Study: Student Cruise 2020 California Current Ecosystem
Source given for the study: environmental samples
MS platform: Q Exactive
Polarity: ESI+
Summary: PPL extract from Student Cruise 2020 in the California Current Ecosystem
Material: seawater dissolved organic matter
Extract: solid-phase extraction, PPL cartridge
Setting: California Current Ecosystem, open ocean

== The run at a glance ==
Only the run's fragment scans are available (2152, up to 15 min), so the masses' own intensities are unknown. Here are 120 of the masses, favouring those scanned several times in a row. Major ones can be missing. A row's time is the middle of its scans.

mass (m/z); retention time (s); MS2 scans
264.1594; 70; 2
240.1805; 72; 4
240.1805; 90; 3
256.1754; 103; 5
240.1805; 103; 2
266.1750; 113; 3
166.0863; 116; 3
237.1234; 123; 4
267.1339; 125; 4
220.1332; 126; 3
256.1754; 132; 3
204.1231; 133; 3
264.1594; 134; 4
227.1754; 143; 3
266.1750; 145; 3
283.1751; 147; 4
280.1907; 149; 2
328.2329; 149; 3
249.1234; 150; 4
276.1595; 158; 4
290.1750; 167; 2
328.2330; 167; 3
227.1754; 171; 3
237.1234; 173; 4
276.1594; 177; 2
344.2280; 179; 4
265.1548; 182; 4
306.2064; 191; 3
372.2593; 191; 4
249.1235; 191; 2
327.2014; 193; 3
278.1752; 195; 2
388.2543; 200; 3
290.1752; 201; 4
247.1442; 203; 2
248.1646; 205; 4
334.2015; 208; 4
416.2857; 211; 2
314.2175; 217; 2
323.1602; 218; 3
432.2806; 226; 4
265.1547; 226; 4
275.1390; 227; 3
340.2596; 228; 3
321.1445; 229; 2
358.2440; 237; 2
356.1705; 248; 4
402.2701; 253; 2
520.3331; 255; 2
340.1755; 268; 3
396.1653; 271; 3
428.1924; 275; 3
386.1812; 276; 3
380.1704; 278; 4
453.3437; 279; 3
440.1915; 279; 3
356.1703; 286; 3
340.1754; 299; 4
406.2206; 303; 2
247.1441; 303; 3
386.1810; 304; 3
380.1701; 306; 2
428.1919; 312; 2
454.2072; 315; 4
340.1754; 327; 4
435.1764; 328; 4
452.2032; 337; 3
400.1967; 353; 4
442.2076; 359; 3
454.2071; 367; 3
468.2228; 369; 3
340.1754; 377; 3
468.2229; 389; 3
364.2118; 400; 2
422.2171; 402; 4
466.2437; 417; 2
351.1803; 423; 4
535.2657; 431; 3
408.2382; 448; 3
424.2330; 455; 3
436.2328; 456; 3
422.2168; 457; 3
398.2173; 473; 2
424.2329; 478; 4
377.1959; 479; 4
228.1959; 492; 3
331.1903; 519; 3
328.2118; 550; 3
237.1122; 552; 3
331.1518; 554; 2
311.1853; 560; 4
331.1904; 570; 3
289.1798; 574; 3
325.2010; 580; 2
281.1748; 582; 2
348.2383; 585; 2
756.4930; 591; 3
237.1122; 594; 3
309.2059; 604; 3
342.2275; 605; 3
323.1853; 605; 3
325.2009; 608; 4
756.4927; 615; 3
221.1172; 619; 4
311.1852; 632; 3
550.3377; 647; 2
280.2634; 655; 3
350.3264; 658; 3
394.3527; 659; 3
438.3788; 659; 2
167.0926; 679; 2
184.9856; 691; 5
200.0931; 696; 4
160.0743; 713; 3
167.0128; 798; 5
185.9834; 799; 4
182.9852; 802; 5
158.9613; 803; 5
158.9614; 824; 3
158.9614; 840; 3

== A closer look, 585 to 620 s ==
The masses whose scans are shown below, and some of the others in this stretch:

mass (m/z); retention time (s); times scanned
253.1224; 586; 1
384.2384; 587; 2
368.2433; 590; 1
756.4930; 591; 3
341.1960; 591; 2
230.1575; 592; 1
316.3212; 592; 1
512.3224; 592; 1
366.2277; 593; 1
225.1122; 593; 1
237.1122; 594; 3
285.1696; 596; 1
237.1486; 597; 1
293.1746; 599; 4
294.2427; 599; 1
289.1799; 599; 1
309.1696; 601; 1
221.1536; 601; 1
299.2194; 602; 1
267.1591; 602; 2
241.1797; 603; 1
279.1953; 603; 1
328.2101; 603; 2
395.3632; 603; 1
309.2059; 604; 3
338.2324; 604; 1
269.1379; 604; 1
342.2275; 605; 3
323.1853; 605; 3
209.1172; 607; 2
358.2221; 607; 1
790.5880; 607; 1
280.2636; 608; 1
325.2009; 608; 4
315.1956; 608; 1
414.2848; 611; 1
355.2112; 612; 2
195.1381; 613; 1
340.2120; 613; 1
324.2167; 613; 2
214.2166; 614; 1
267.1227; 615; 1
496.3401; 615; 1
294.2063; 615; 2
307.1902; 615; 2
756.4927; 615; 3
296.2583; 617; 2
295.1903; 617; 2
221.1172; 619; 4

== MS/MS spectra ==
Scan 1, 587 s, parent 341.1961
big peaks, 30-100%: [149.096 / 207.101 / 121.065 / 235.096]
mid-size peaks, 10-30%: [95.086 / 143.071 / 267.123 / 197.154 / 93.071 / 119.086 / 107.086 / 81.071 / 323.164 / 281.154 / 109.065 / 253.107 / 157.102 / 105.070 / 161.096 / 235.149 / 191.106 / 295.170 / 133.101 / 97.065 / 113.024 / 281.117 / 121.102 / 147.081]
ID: Ion formula probably C18H29O6+. (p = 0.51).
Annotated peaks: 267.123: C14H19O5+ loss of C4H10O; 253.107: C13H17O5+ loss of C5H12O; 207.101: C12H15O3+; 197.154: C12H21O2+; 161.096: C11H13O+; 157.102: C12H13+; 149.096: C10H13O+; 147.081: C10H11O+; 143.071: C7H11O3+; 133.101: C10H13+; 121.102: C9H13+; 121.065: C8H9O+; 119.086: C9H11+; 113.024: C5H5O3+; 109.065: C7H9O+; 107.086: C8H11+; 105.070: C8H9+; 97.065: C6H9O+; 95.086: C7H11+; 93.071: C7H9+; 81.071: C6H9+

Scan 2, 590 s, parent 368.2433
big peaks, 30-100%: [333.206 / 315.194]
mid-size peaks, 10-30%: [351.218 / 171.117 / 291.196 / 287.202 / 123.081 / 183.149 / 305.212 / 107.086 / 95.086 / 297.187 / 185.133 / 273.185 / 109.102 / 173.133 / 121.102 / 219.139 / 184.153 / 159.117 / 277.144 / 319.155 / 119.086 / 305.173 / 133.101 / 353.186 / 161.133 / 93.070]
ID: Ion C20H34NO5+, likely [M+NH4]+ of C20H30O5; structure open. (p = 0.96).
Annotated peaks: 351.218: C20H31O5+ loss of NH3; 333.206: C20H29O4+ loss of H2O + NH3; 305.212: C19H29O3+ loss of CH5NO2; 297.187: C20H25O2+; 291.196: C18H27O3+ loss of C2H7NO2; 287.202: C19H27O2+; 273.185: C18H25O2+; 219.139: C14H19O2+; 185.133: C14H17+; 173.133: C13H17+; 171.117: C13H15+; 161.133: C12H17+; 159.117: C12H15+; 133.101: C10H13+; 123.081: C8H11O+; 121.102: C9H13+; 119.086: C9H11+; 109.102: C8H13+; 107.086: C8H11+; 95.086: C7H11+; 93.070: C7H9+

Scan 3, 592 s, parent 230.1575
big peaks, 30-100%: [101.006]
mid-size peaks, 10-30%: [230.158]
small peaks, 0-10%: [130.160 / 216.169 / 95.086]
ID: The ion is C12H24NOS+. (p = 0.91).
Annotated peaks: 230.158: C12H24NOS+ (precursor); 130.160: C8H20N+ loss of C4H4OS; 101.006: C4H5OS+; 95.086: C7H11+

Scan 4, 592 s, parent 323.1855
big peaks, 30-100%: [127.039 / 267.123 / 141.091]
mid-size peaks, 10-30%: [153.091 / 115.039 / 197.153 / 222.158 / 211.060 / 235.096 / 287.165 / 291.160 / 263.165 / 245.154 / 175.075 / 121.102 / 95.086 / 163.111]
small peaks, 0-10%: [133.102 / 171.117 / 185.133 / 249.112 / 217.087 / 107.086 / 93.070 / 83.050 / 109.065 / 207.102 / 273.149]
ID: Ion C18H27O5+, likely [M+H]+ of C18H26O5; structure open. (p = 0.83).
Annotated peaks: 291.160: C17H23O4+ loss of CH4O; 287.165: C18H23O3+ loss of 2 H2O; 273.149: C17H21O3+; 267.123: C14H19O5+ loss of C4H8; 263.165: C16H23O3+ loss of C2H4O2; 249.112: C14H17O4+ loss of C4H10O; 245.154: C16H21O2+ loss of C2H6O3; 211.060: C10H11O5+; 207.102: C12H15O3+; 197.153: C12H21O2+; 185.133: C14H17+; 175.075: C11H11O2+; 171.117: C13H15+; 163.111: C11H15O+; 153.091: C9H13O2+; 141.091: C8H13O2+; 133.102: C10H13+; 127.039: C6H7O3+; 121.102: C9H13+; 115.039: C5H7O3+; 109.065: C7H9O+; 107.086: C8H11+; 95.086: C7H11+; 93.070: C7H9+; 83.050: C5H7O+

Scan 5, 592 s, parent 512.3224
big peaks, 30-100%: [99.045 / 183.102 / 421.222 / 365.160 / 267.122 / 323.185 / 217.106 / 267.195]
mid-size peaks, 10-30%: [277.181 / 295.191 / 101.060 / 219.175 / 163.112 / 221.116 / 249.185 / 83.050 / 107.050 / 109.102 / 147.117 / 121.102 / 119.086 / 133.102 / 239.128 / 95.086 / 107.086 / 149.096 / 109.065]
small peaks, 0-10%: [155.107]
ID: Ion formula probably C27H46NO8+. (p = 0.73).
Annotated peaks: 323.185: C18H27O5+; 295.191: C17H27O4+; 277.181: C17H25O3+; 239.128: C13H19O4+; 219.175: C15H23O+; 183.102: C10H15O3+; 163.112: C11H15O+; 155.107: C9H15O2+; 149.096: C10H13O+; 147.117: C11H15+; 133.102: C10H13+; 121.102: C9H13+; 119.086: C9H11+; 109.102: C8H13+; 109.065: C7H9O+; 107.086: C8H11+; 107.050: C7H7O+; 101.060: C5H9O2+; 99.045: C5H7O2+; 95.086: C7H11+; 83.050: C5H7O+

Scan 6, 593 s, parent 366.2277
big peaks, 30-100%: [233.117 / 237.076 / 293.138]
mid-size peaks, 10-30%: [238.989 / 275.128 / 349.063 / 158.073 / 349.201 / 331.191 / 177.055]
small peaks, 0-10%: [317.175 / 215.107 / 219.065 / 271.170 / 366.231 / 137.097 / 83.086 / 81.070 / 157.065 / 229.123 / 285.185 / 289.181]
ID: Ion C20H32NO5+, likely [M+NH4]+ of C20H28O5; structure open. (p = 0.95).
Annotated peaks: 366.231: C20H32NO5+ (precursor); 349.201: C20H29O5+ loss of NH3; 331.191: C20H27O4+ loss of H2O + NH3; 317.175: C19H25O4+; 289.181: C18H25O3+ loss of C2H7NO2; 271.170: C18H23O2+; 237.076: C12H13O5+; 233.117: C14H17O3+; 177.055: C10H9O3+; 158.073: C11H10O+•; 157.065: C11H9O+; 137.097: C9H13O+; 83.086: C6H11+; 81.070: C6H9+

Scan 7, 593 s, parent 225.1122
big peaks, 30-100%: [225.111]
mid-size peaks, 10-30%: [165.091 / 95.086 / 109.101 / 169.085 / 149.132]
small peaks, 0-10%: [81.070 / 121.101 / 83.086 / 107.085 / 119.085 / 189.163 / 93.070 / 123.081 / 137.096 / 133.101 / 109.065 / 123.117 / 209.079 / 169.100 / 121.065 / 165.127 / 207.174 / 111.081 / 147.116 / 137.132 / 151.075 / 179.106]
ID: Precursor loses CH2O2 to 179.106, C2H4O2 to 165.091, C5H8O4 to 93.070. Ranked ion formulas (unconfirmed): C12H17O4+, score 0.65. If right, neutral C12H16O4, [M+H]+. Assuming C12H17O4+: assigned ions: 179.106 C11H15O2+, 165.091 C10H13O2+, 151.075 C9H11O2+, 137.132 C10H17+, 123.117 C9H15+, 123.081 C8H11O+, 121.101 C9H13+, 121.065 C8H9O+, 119.085 C9H11+, 111.081 C7H11O+, 109.101 C8H13+, 109.065 C7H9O+, 107.085 C8H11+, 95.086 C7H11+, 93.070 C7H9+, 83.086 C6H11+, 81.070 C6H9+.

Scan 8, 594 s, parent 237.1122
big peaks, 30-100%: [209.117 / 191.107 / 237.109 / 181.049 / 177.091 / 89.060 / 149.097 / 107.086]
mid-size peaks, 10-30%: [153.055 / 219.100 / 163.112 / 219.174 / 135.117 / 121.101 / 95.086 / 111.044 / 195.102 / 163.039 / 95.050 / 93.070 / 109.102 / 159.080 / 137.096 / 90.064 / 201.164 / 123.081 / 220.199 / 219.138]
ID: Precursor loses CO to 209.117, CH2O2 to 191.107, C4H8 to 181.049, C2H4O2 to 177.091. Fragments with one fitting formula: 153.055 C8H9O3+, 149.097 C10H13O+, 135.117 C10H15+, 123.081 C8H11O+, 121.101 C9H13+, 111.044 C6H7O2+, 109.102 C8H13+, 107.086 C8H11+, 95.086 C7H11+, 95.050 C6H7O+, 93.070 C7H9+, 89.060 C4H9O2+.

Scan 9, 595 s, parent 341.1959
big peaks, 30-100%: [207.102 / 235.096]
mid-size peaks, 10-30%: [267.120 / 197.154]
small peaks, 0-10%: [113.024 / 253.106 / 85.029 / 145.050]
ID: Ion C18H29O6+, likely [M+H]+ of C18H28O6; structure open. (p = 0.90).
Annotated peaks: 207.102: C12H15O3+; 197.154: C12H21O2+; 145.050: C6H9O4+; 113.024: C5H5O3+; 85.029: C4H5O2+

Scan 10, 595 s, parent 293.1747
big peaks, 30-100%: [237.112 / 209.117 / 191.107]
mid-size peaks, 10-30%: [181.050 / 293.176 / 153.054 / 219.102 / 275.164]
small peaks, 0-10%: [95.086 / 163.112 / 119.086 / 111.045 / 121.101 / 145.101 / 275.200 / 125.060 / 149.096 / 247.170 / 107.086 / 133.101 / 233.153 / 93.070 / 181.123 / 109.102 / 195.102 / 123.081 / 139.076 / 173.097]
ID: Ion C17H25O4+, likely [M+H]+ of C17H24O4; structure open. (p = 0.79).
Annotated peaks: 293.176: C17H25O4+ (precursor); 275.164: C17H23O3+ loss of H2O; 247.170: C16H23O2+ loss of CH2O2; 237.112: C13H17O4+ loss of C4H8; 219.102: C13H15O3+ loss of C4H10O; 209.117: C12H17O3+ loss of C5H8O; 195.102: C11H15O3+ loss of C6H10O; 191.107: C12H15O2+; 181.123: C11H17O2+; 181.050: C9H9O4+; 173.097: C12H13O+; 163.112: C11H15O+; 153.054: C8H9O3+; 149.096: C10H13O+; 145.101: C11H13+; 139.076: C8H11O2+; 133.101: C10H13+; 125.060: C7H9O2+; 123.081: C8H11O+; 121.101: C9H13+; 119.086: C9H11+; 111.045: C6H7O2+; 109.102: C8H13+; 107.086: C8H11+; 95.086: C7H11+; 93.070: C7H9+

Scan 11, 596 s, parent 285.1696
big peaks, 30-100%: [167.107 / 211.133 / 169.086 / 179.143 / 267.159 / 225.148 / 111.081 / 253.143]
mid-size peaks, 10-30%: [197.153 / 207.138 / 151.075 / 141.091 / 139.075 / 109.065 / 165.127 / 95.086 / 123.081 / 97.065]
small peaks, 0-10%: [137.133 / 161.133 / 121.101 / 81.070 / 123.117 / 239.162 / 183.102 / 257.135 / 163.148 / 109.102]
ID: Ion C15H25O5+, likely [M+H]+ of C15H24O5; structure open. (p = 0.91).
Annotated peaks: 207.138: C13H19O2+ loss of C2H6O3; 197.153: C12H21O2+ loss of C3H4O3; 183.102: C10H15O3+; 179.143: C12H19O+; 169.086: C9H13O3+; 167.107: C10H15O2+; 165.127: C11H17O+; 163.148: C12H19+; 161.133: C12H17+; 151.075: C9H11O2+; 141.091: C8H13O2+; 139.075: C8H11O2+; 137.133: C10H17+; 123.117: C9H15+; 123.081: C8H11O+; 121.101: C9H13+; 111.081: C7H11O+; 109.102: C8H13+; 109.065: C7H9O+; 97.065: C6H9O+; 95.086: C7H11+; 81.070: C6H9+

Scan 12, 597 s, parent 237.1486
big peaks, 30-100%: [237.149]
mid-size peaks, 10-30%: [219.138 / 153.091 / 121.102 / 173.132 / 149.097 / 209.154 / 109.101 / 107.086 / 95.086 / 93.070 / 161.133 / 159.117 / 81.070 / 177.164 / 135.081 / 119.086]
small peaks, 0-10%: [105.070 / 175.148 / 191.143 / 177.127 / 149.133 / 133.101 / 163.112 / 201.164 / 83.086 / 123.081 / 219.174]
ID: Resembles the [M+H]+ spectrum of Terrecyclic Acid (C=C1C(=O)CC2C3CCC(C(=O)O)C12CC3(C)C, m/z 249.1485); the precursor differs by -C. Likely C14H20O3, observed as [M+H]+. The formula is firmer than the structure.
Annotated peaks: 237.149: C14H21O3+ (precursor); 219.138: C14H19O2+ loss of H2O; 209.154: C13H21O2+ loss of CO; 191.143: C13H19O+ loss of CH2O2; 177.127: C12H17O+ loss of C2H4O2; 175.148: C13H19+ loss of CH2O3; 173.132: C13H17+ loss of CH2O2 + H2O; 163.112: C11H15O+ loss of C3H6O2; 161.133: C12H17+ loss of C2H4O3; 159.117: C12H15+ loss of C2H6O3; 153.091: C9H13O2+ loss of C5H8O; 149.133: C11H17+ loss of C3H4O3; 149.097: C10H13O+ loss of C4H8O2; 135.081: C9H11O+; 133.101: C10H13+; 123.081: C8H11O+; 121.102: C9H13+; 119.086: C9H11+; 109.101: C8H13+; 107.086: C8H11+; 105.070: C8H9+; 95.086: C7H11+; 93.070: C7H9+; 83.086: C6H11+; 81.070: C6H9+

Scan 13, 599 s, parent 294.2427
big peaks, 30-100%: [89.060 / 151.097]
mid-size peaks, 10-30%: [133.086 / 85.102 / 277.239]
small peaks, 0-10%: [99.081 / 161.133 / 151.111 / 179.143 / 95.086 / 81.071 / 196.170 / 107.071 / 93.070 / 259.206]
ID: The ion is C18H32NO2+. (p = 0.91).
Annotated peaks: 259.206: C18H27O+ loss of H2O + NH3; 196.170: C12H22NO+ loss of C6H10O; 179.143: C12H19O+; 161.133: C12H17+; 151.111: C10H15O+; 99.081: C6H11O+; 95.086: C7H11+; 93.070: C7H9+; 85.102: C6H13+; 81.071: C6H9+

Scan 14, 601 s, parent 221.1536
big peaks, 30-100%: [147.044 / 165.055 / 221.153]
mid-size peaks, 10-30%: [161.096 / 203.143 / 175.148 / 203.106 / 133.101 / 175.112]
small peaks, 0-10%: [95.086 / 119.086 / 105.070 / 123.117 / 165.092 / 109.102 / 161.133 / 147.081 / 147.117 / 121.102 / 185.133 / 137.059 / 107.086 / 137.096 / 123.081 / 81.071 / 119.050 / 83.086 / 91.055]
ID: The ion is C14H21O2+. Much of the strong signal is not assigned to this ion.

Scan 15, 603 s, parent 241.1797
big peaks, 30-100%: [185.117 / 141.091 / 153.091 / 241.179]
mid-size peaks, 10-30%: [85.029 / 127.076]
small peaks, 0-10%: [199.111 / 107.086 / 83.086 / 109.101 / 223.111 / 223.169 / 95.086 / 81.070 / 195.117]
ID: The ion is C14H25O3+. (p = 1.00).
Annotated peaks: 241.179: C14H25O3+ (precursor); 223.169: C14H23O2+ loss of H2O; 185.117: C10H17O3+ loss of C4H8; 153.091: C9H13O2+ loss of C5H12O; 141.091: C8H13O2+; 127.076: C7H11O2+; 109.101: C8H13+; 107.086: C8H11+; 95.086: C7H11+; 85.029: C4H5O2+; 83.086: C6H11+; 81.070: C6H9+

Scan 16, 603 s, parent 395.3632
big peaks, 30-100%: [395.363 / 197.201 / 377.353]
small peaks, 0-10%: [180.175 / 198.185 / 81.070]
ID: Ion formula probably C24H47N2O2+. (p = 0.78).
Annotated peaks: 395.363: C24H47N2O2+ (precursor); 377.353: C24H45N2O+ loss of H2O; 198.185: C12H24NO+; 197.201: C12H25N2+; 180.175: C12H22N+; 81.070: C6H9+

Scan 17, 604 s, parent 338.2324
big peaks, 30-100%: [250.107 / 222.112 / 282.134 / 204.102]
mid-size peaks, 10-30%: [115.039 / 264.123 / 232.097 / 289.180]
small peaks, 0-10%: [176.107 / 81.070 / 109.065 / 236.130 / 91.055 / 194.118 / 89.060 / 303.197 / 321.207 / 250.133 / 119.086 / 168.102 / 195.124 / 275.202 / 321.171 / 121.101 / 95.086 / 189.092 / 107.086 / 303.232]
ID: Fragments with one fitting formula: 121.101 C9H13+, 119.086 C9H11+, 115.039 C5H7O3+, 109.065 C7H9O+, 95.086 C7H11+, 91.055 C7H7+, 89.060 C4H9O2+, 81.070 C6H9+.

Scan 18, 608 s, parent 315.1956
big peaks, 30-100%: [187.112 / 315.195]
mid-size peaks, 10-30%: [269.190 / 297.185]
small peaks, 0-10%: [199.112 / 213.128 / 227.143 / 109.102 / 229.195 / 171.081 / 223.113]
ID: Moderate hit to 1,4a-dimethyl-9-oxo-7-propan-2-yl-3,4,10,10a-tetrahydro-2H-phenanthrene-1-carboxylic acid, c12ccc(C(C)C)cc1C(=O)CC1C(C)(C(=O)O)CCCC21C; C20H26O3 as [M+H]+. The formula is firmer than the structure. Belongs to Lipids and lipid-like molecules / Prenol lipids.
Annotated peaks: 315.195: C20H27O3+ (precursor); 227.143: C16H19O+ loss of C4H8O2; 213.128: C15H17O+; 199.112: C14H15O+; 187.112: C13H15O+; 171.081: C12H11O+

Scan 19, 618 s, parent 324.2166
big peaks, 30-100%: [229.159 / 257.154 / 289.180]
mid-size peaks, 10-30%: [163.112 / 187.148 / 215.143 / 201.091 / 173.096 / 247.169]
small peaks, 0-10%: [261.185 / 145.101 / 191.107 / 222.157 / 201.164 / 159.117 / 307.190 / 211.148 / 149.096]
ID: Ion C18H30NO4+, likely [M+NH4]+ of C18H26O4; structure open. (p = 0.99).
Annotated peaks: 307.190: C18H27O4+ loss of NH3; 261.185: C17H25O2+ loss of CH5NO2; 247.169: C16H23O2+ loss of C2H7NO2; 229.159: C16H21O+; 215.143: C15H19O+; 211.148: C16H19+; 201.164: C15H21+; 191.107: C12H15O2+; 187.148: C14H19+; 173.096: C12H13O+; 163.112: C11H15O+; 159.117: C12H15+; 149.096: C10H13O+; 145.101: C11H13+

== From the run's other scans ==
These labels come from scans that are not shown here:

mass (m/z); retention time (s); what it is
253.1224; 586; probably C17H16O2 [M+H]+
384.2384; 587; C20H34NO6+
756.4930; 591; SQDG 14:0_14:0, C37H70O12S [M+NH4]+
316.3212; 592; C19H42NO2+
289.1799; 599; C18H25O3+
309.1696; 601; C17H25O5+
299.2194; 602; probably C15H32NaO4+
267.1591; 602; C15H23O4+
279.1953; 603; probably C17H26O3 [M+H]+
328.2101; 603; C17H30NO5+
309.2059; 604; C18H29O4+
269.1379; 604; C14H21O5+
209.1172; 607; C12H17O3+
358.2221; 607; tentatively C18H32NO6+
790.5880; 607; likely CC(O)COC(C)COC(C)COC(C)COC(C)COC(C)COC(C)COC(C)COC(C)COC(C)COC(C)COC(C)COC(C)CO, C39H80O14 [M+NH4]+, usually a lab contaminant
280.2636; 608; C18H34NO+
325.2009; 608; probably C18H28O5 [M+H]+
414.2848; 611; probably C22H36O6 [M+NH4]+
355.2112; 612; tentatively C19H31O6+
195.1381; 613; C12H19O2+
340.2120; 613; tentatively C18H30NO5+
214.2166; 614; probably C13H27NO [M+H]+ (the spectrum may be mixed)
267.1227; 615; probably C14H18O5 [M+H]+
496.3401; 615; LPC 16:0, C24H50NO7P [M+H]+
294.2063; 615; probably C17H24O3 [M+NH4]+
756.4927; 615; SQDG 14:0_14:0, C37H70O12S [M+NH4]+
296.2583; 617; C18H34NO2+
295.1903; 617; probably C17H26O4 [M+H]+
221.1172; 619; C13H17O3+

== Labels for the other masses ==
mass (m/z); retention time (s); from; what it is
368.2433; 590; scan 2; probably C20H30O5 [M+NH4]+
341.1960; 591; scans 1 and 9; probably C18H28O6 [M+H]+
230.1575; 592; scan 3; C12H24NOS+
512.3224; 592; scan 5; tentatively C27H46NO8+
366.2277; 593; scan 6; probably C20H28O5 [M+NH4]+
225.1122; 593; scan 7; not assigned
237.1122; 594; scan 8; not assigned
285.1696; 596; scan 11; probably C15H24O5 [M+H]+
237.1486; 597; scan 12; probably C14H20O3 [M+H]+
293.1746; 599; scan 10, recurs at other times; probably C17H24O4 [M+H]+ (perhaps background, or a peak's tail)
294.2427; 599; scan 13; C18H32NO2+
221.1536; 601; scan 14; probably C14H21O2+ (the spectrum may be mixed)
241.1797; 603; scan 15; C14H25O3+
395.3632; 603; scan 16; tentatively C24H47N2O2+
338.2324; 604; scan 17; not assigned
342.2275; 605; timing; probably [M+NH4]+ of the molecule that gives 325.2009 (C18H28O5)
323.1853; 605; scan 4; probably C18H26O5 [M+H]+
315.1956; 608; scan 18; tentatively 1,4a-dimethyl-9-oxo-7-propan-2-yl-3,4,10,10a-tetrahydro-2H-phenanthrene-1-carboxylic acid or an isomer, C20H26O3 [M+H]+
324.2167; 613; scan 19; probably C18H26O4 [M+NH4]+
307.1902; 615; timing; probably [M+H]+ of the molecule that gives 324.2167 (C18H26O4)

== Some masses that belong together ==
- At 608 s, 2 masses probably come from one molecule, C18H28O5: 325.2009 [M+H]+ and 342.2275 [M+NH4]+.
- At 613 s, 2 masses probably come from one molecule, C18H26O4: 324.2167 [M+NH4]+ and 307.1902 [M+H]+.